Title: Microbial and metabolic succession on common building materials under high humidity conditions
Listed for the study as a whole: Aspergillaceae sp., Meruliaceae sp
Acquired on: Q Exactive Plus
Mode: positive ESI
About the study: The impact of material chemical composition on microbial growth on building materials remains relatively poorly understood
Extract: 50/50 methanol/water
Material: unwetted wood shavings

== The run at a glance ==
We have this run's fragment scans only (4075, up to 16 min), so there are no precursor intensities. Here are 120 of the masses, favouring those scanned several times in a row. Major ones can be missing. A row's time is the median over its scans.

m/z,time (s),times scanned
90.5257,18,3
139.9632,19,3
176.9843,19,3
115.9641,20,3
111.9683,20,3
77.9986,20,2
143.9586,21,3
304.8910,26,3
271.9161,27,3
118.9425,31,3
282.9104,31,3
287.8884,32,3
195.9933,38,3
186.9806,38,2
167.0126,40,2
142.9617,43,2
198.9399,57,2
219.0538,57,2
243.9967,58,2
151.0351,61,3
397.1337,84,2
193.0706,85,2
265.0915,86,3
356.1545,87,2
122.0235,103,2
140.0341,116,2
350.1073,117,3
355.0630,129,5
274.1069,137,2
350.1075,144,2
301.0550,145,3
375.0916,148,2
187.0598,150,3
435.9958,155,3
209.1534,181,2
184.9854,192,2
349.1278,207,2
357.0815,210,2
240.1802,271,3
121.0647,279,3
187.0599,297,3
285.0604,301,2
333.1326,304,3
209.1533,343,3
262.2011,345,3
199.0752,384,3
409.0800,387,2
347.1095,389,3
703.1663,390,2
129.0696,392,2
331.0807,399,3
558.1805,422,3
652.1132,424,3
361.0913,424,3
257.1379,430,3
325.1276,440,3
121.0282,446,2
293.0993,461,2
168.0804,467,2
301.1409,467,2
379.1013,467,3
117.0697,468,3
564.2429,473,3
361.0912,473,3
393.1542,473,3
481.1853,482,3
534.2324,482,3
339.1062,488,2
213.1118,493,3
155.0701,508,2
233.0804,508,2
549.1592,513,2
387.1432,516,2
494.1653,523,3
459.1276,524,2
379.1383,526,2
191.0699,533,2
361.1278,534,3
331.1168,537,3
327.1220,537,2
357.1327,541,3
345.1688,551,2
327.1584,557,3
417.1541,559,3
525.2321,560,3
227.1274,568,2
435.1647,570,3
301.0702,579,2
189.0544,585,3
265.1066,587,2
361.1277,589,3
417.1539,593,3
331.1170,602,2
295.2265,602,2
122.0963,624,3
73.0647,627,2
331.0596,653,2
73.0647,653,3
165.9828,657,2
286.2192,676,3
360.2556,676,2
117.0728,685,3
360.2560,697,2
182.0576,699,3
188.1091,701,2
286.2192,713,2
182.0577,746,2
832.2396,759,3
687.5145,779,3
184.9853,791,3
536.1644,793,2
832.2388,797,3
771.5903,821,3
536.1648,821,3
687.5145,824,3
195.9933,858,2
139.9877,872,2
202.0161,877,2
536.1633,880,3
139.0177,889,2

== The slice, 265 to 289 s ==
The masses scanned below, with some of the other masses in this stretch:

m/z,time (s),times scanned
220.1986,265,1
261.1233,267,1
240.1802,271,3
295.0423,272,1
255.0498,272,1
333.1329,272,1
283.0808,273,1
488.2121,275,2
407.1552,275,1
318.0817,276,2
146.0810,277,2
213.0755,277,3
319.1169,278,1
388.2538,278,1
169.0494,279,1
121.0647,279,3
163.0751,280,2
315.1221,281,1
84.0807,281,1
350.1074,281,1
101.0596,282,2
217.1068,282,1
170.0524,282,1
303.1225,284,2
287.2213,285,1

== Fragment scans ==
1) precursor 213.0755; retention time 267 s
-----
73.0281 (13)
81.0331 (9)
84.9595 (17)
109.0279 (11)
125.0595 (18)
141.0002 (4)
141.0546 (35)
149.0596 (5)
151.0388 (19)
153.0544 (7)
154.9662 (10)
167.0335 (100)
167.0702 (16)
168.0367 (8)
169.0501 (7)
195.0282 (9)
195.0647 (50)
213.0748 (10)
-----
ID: C10H13O5+; most likely C10H12O5 as [M+H]+. No structure assigned. Class: Organooxygen compounds.
Peaks: 213.0748 C10H13O5+ precursor; 195.0647 C10H11O4+ loss of H2O; 169.0501 C8H9O4+ loss of C2H4O; 167.0702 C9H11O3+ loss of CH2O2; 167.0335 C8H7O4+ loss of C2H6O; 153.0544 C8H9O3+ loss of C2H4O2; 151.0388 C8H7O3+ loss of C2H6O2; 149.0596 C9H9O2+ loss of CH2O2 + H2O; 141.0546 C7H9O3+ loss of C3H4O2; 125.0595 C7H9O2+ loss of C3H4O3; 109.0279 C6H5O2+; 81.0331 C5H5O+; 73.0281 C3H5O2+

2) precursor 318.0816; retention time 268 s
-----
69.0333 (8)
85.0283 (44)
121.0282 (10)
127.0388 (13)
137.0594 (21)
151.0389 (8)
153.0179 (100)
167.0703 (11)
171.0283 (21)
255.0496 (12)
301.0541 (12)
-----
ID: Tentative composition C12H16NO9+.
Peaks: 301.0541 C12H13O9+ loss of NH3; 255.0496 C11H11O7+ loss of CH5NO2; 171.0283 C7H7O5+; 167.0703 C9H11O3+; 153.0179 C7H5O4+; 151.0389 C8H7O3+; 137.0594 C8H9O2+; 127.0388 C6H7O3+; 121.0282 C7H5O2+; 85.0283 C4H5O2+; 69.0333 C4H5O+

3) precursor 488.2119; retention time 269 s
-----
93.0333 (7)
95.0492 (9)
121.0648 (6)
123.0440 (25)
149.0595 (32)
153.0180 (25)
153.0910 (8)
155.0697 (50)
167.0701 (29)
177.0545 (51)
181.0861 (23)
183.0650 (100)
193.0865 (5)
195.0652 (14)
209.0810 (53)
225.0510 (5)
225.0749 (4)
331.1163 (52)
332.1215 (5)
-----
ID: C22H34NO11+; most likely C22H30O11 as [M+NH4]+. No structure assigned.
Ranked candidates for C22H30O11 [M+NH4]+: COc1cc(C(O)C(CO)Oc2c(OC)cc(C(O)C(O)CO)cc2OC)cc(OC)c1O (in silico) (16%); something else (84%)
Peaks: 225.0749 C11H13O5+; 209.0810 C11H13O4+; 195.0652 C10H11O4+; 193.0865 C11H13O3+; 183.0650 C9H11O4+; 181.0861 C10H13O3+; 177.0545 C10H9O3+; 167.0701 C9H11O3+; 155.0697 C8H11O3+; 153.0910 C9H13O2+; 153.0180 C7H5O4+; 149.0595 C9H9O2+; 123.0440 C7H7O2+; 121.0648 C8H9O+; 95.0492 C6H7O+; 93.0333 C6H5O+

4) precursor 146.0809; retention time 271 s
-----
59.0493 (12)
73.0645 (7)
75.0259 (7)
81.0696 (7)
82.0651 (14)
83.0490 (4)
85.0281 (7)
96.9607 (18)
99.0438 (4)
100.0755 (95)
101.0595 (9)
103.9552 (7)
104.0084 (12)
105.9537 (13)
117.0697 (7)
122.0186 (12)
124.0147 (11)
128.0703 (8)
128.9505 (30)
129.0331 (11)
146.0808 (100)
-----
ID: C6H12NO3+; most likely C6H11NO3 as [M+H]+. No structure assigned.
Peaks: 146.0808 C6H12NO3+ precursor; 128.0703 C6H10NO2+ loss of H2O; 101.0595 C5H9O2+ loss of CH3NO; 100.0755 C5H10NO+ loss of CH2O2; 99.0438 C5H7O2+ loss of CH5NO; 85.0281 C4H5O2+ loss of C2H7NO; 83.0490 C5H7O+ loss of CH5NO2; 82.0651 C5H8N+ loss of CH2O2 + H2O; 73.0645 C4H9O+ loss of C2H3NO2; 59.0493 C3H7O+ loss of C3H5NO2

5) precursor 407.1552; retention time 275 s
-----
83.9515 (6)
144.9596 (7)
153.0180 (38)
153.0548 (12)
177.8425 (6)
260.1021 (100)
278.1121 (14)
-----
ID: Tentative composition C18H23N4O7+.
Peaks: 260.1021 C13H14N3O3+; 153.0548 C8H9O3+; 153.0180 C7H5O4+

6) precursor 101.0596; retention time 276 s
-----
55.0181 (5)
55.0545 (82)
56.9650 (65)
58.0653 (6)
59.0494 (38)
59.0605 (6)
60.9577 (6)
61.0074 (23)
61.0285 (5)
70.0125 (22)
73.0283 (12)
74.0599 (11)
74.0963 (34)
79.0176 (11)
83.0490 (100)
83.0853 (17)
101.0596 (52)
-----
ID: C5H9O2+; most likely C5H8O2 as [M+H]+. No structure assigned.
Ranked candidates for C5H8O2 [M+H]+: Acetylacetone, CC(=O)CC(C)=O (25%); 4-Oxopentanal, CC(=O)CCC=O (11%); Glutaraldehyde, O=CCCCC=O (7%); 5-valerolactone, O=C1CCCCO1 (6%); something else (51%)
Peaks: 101.0596 C5H9O2+ precursor; 83.0490 C5H7O+ loss of H2O; 73.0283 C3H5O2+ loss of C2H4; 61.0285 C2H5O2+ loss of C3H4; 59.0494 C3H7O+ loss of C2H2O; 55.0545 C4H7+ loss of CH2O2; 55.0181 C3H3O+ loss of C2H6O

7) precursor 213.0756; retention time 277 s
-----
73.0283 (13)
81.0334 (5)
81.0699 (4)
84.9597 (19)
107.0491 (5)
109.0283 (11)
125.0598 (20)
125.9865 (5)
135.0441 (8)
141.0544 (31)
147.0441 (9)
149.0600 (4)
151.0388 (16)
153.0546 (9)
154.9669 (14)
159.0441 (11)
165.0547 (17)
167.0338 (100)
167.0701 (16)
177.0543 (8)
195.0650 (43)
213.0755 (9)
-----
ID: C10H13O5+; most likely C10H12O5 as [M+H]+. No structure assigned.
Peaks: 213.0755 C10H13O5+ precursor; 195.0650 C10H11O4+ loss of H2O; 177.0543 C10H9O3+ loss of 2 H2O; 167.0701 C9H11O3+ loss of CH2O2; 167.0338 C8H7O4+ loss of C2H6O; 165.0547 C9H9O3+ loss of CH4O2; 159.0441 C10H7O2+ loss of 3 H2O; 153.0546 C8H9O3+ loss of C2H4O2; 151.0388 C8H7O3+ loss of C2H6O2; 149.0600 C9H9O2+ loss of CH2O2 + H2O; 147.0441 C9H7O2+; 141.0544 C7H9O3+ loss of C3H4O2; 135.0441 C8H7O2+ loss of C2H6O3; 125.0598 C7H9O2+ loss of C3H4O3; 109.0283 C6H5O2+; 107.0491 C7H7O+; 81.0699 C6H9+; 81.0334 C5H5O+; 73.0283 C3H5O2+

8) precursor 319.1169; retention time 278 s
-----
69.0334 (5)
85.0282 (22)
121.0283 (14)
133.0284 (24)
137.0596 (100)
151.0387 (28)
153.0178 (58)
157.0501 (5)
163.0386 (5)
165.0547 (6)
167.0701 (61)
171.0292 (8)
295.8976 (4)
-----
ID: C17H19O6+; most likely C17H18O6 as [M+H]+. No structure assigned.
Peaks: 171.0292 C7H7O5+; 167.0701 C9H11O3+; 165.0547 C9H9O3+; 163.0386 C9H7O3+; 157.0501 C7H9O4+; 153.0178 C7H5O4+; 151.0387 C8H7O3+; 137.0596 C8H9O2+; 133.0284 C8H5O2+; 121.0283 C7H5O2+; 85.0282 C4H5O2+; 69.0334 C4H5O+

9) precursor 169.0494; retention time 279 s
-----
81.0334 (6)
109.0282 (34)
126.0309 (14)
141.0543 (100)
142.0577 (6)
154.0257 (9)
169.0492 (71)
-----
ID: The ion is C8H9O4+.
Peaks: 169.0492 C8H9O4+ precursor; 141.0543 C7H9O3+ loss of CO; 126.0309 C6H6O3+•; 109.0282 C6H5O2+ loss of C2H4O2; 81.0334 C5H5O+ loss of C3H4O3

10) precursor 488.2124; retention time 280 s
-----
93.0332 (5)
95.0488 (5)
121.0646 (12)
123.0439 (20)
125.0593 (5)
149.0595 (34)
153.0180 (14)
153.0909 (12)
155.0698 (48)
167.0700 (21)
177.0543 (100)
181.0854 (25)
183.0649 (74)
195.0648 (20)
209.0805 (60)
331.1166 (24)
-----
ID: C22H34NO11+; most likely C22H30O11 as [M+NH4]+. No structure assigned.
Ranked candidates for C22H30O11 [M+NH4]+: COc1cc(C(O)C(CO)Oc2c(OC)cc(C(O)C(O)CO)cc2OC)cc(OC)c1O (in silico) (16%); something else (84%)
Peaks: 209.0805 C11H13O4+; 195.0648 C10H11O4+; 183.0649 C9H11O4+; 181.0854 C10H13O3+; 177.0543 C10H9O3+; 167.0700 C9H11O3+; 155.0698 C8H11O3+; 153.0909 C9H13O2+; 153.0180 C7H5O4+; 149.0595 C9H9O2+; 125.0593 C7H9O2+; 123.0439 C7H7O2+; 121.0646 C8H9O+; 95.0488 C6H7O+; 93.0332 C6H5O+

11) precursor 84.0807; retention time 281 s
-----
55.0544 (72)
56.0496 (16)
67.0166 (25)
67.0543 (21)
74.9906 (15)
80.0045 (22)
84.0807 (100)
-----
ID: The ion is C5H10N+.
Ranked candidates for C5H9N [M+H]+: 1,2,3,6-Tetrahydropyridine, C1=CCNCC1 (8%); Pentanenitrile, CCCCC#N (4%); something else (88%)
Peaks: 84.0807 C5H10N+ precursor; 67.0543 C5H7+ loss of NH3; 56.0496 C3H6N+ loss of C2H4; 55.0544 C4H7+ loss of CH3N

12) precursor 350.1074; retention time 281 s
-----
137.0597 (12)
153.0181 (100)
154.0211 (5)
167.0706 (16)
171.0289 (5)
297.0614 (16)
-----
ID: C13H20NO10+; most likely C13H16O10 as [M+NH4]+. No structure assigned.
Ranked candidates for C13H16O10 [M+NH4]+: 6-O-galloyl-glucose, O=C(OCC1OC(O)C(O)C(O)C1O)c1cc(O)c(O)c(O)c1 (16%); 6-O-Galloylglucose, O=CC(O)C(O)C(O)C(O)COC(=O)c1cc(O)c(O)c(O)c1 (4%); something else (80%)
Peaks: 171.0289 C7H7O5+; 167.0706 C9H11O3+; 153.0181 C7H5O4+; 137.0597 C8H9O2+

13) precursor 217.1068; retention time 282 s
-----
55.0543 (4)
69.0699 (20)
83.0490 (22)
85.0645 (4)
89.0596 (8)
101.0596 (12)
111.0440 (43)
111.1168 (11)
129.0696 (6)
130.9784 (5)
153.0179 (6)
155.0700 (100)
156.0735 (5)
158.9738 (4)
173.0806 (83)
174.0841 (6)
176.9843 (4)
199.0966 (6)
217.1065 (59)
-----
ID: The ion is C10H17O5+.
Peaks: 217.1065 C10H17O5+ precursor; 199.0966 C10H15O4+ loss of H2O; 173.0806 C8H13O4+ loss of C2H4O; 155.0700 C8H11O3+ loss of C2H6O2; 111.1168 C8H15+; 111.0440 C6H7O2+; 101.0596 C5H9O2+; 89.0596 C4H9O2+; 85.0645 C5H9O+; 83.0490 C5H7O+; 69.0699 C5H9+; 55.0543 C4H7+

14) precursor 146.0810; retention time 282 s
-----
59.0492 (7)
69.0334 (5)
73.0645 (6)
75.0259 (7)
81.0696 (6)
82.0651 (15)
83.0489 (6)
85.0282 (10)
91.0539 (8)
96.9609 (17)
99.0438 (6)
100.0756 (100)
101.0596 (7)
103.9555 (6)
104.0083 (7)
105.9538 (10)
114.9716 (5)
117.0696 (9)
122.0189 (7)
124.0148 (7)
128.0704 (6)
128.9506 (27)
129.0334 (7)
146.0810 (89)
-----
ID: C6H12NO3+; most likely C6H11NO3 as [M+H]+. No structure assigned.
Peaks: 146.0810 C6H12NO3+ precursor; 128.0704 C6H10NO2+ loss of H2O; 101.0596 C5H9O2+ loss of CH3NO; 100.0756 C5H10NO+ loss of CH2O2; 99.0438 C5H7O2+ loss of CH5NO; 85.0282 C4H5O2+ loss of C2H7NO; 83.0489 C5H7O+ loss of CH5NO2; 82.0651 C5H8N+ loss of CH2O2 + H2O; 73.0645 C4H9O+ loss of C2H3NO2; 69.0334 C4H5O+ loss of C2H7NO2; 59.0492 C3H7O+ loss of C3H5NO2

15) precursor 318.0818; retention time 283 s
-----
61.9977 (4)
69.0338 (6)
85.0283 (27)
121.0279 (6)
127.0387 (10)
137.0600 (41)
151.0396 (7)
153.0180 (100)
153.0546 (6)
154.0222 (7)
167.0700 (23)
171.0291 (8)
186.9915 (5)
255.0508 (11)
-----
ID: Tentative composition C12H16NO9+.
Peaks: 171.0291 C7H7O5+; 167.0700 C9H11O3+; 153.0546 C8H9O3+; 153.0180 C7H5O4+; 151.0396 C8H7O3+; 137.0600 C8H9O2+; 127.0387 C6H7O3+; 121.0279 C7H5O2+; 85.0283 C4H5O2+; 69.0338 C4H5O+

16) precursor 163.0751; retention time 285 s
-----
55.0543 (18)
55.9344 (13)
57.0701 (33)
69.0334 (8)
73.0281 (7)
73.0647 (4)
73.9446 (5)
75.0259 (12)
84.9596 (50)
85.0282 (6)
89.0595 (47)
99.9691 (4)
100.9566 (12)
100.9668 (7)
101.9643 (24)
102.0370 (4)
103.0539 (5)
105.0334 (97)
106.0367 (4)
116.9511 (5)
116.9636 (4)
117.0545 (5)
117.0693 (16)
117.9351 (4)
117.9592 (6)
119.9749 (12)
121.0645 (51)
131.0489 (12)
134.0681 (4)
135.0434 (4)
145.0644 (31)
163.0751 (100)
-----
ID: The ion is C10H11O2+. Possibly formed in the source.
Peaks: 163.0751 C10H11O2+ precursor; 145.0644 C10H9O+ loss of H2O; 135.0434 C8H7O2+ loss of C2H4; 131.0489 C9H7O+ loss of CH4O; 121.0645 C8H9O+ loss of C2H2O; 117.0693 C9H9+ loss of CH2O2; 105.0334 C7H5O+ loss of C3H6O; 103.0539 C8H7+ loss of C2H4O2; 85.0282 C4H5O2+ loss of C6H6; 73.0281 C3H5O2+ loss of C7H6; 69.0334 C4H5O+ loss of C6H6O; 55.0543 C4H7+

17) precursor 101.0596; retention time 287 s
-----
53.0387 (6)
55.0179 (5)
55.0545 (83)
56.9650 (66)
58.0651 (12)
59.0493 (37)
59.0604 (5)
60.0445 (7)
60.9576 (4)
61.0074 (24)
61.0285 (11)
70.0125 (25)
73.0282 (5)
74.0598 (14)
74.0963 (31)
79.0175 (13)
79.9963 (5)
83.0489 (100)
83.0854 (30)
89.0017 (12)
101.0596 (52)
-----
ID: C5H9O2+; most likely C5H8O2 as [M+H]+. No structure assigned.
Ranked candidates for C5H8O2 [M+H]+: Acetylacetone, CC(=O)CC(C)=O (25%); 4-Oxopentanal, CC(=O)CCC=O (11%); Glutaraldehyde, O=CCCCC=O (7%); 5-valerolactone, O=C1CCCCO1 (6%); something else (51%)
Peaks: 101.0596 C5H9O2+ precursor; 83.0489 C5H7O+ loss of H2O; 73.0282 C3H5O2+ loss of C2H4; 61.0285 C2H5O2+ loss of C3H4; 59.0493 C3H7O+ loss of C2H2O; 55.0545 C4H7+ loss of CH2O2; 55.0179 C3H3O+ loss of C2H6O; 53.0387 C4H5+ loss of CH4O2

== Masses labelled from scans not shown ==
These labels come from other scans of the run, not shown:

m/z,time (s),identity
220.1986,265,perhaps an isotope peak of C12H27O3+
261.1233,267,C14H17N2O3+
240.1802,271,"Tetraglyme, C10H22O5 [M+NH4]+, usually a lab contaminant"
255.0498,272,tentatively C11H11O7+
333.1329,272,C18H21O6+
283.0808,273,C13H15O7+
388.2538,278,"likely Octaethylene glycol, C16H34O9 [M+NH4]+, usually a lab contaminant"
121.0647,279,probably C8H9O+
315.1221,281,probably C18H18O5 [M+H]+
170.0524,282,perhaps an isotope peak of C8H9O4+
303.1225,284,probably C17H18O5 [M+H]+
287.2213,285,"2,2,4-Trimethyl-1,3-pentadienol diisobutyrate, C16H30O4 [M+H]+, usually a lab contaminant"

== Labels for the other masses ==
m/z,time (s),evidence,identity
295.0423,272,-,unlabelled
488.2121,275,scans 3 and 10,probably C22H30O11 [M+NH4]+
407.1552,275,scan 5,tentatively C18H23N4O7+
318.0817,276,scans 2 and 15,tentatively C12H16NO9+
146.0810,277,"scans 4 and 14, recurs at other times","probably C6H11NO3 [M+H]+ (perhaps background, or a peak's tail)"
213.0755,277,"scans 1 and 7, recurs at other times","probably C10H12O5 [M+H]+ (perhaps background, or a peak's tail)"
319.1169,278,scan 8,probably C17H18O6 [M+H]+
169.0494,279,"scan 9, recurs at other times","C8H9O4+ (perhaps background, or a peak's tail)"
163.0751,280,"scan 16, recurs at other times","C10H11O2+ (perhaps background, or a peak's tail)"
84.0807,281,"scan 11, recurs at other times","C5H10N+ (perhaps background, or a peak's tail)"
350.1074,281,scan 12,probably C13H16O10 [M+NH4]+
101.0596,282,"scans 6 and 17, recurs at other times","probably C5H8O2 [M+H]+ (perhaps background, or a peak's tail)"
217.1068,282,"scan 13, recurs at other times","C10H17O5+ (perhaps background, or a peak's tail)"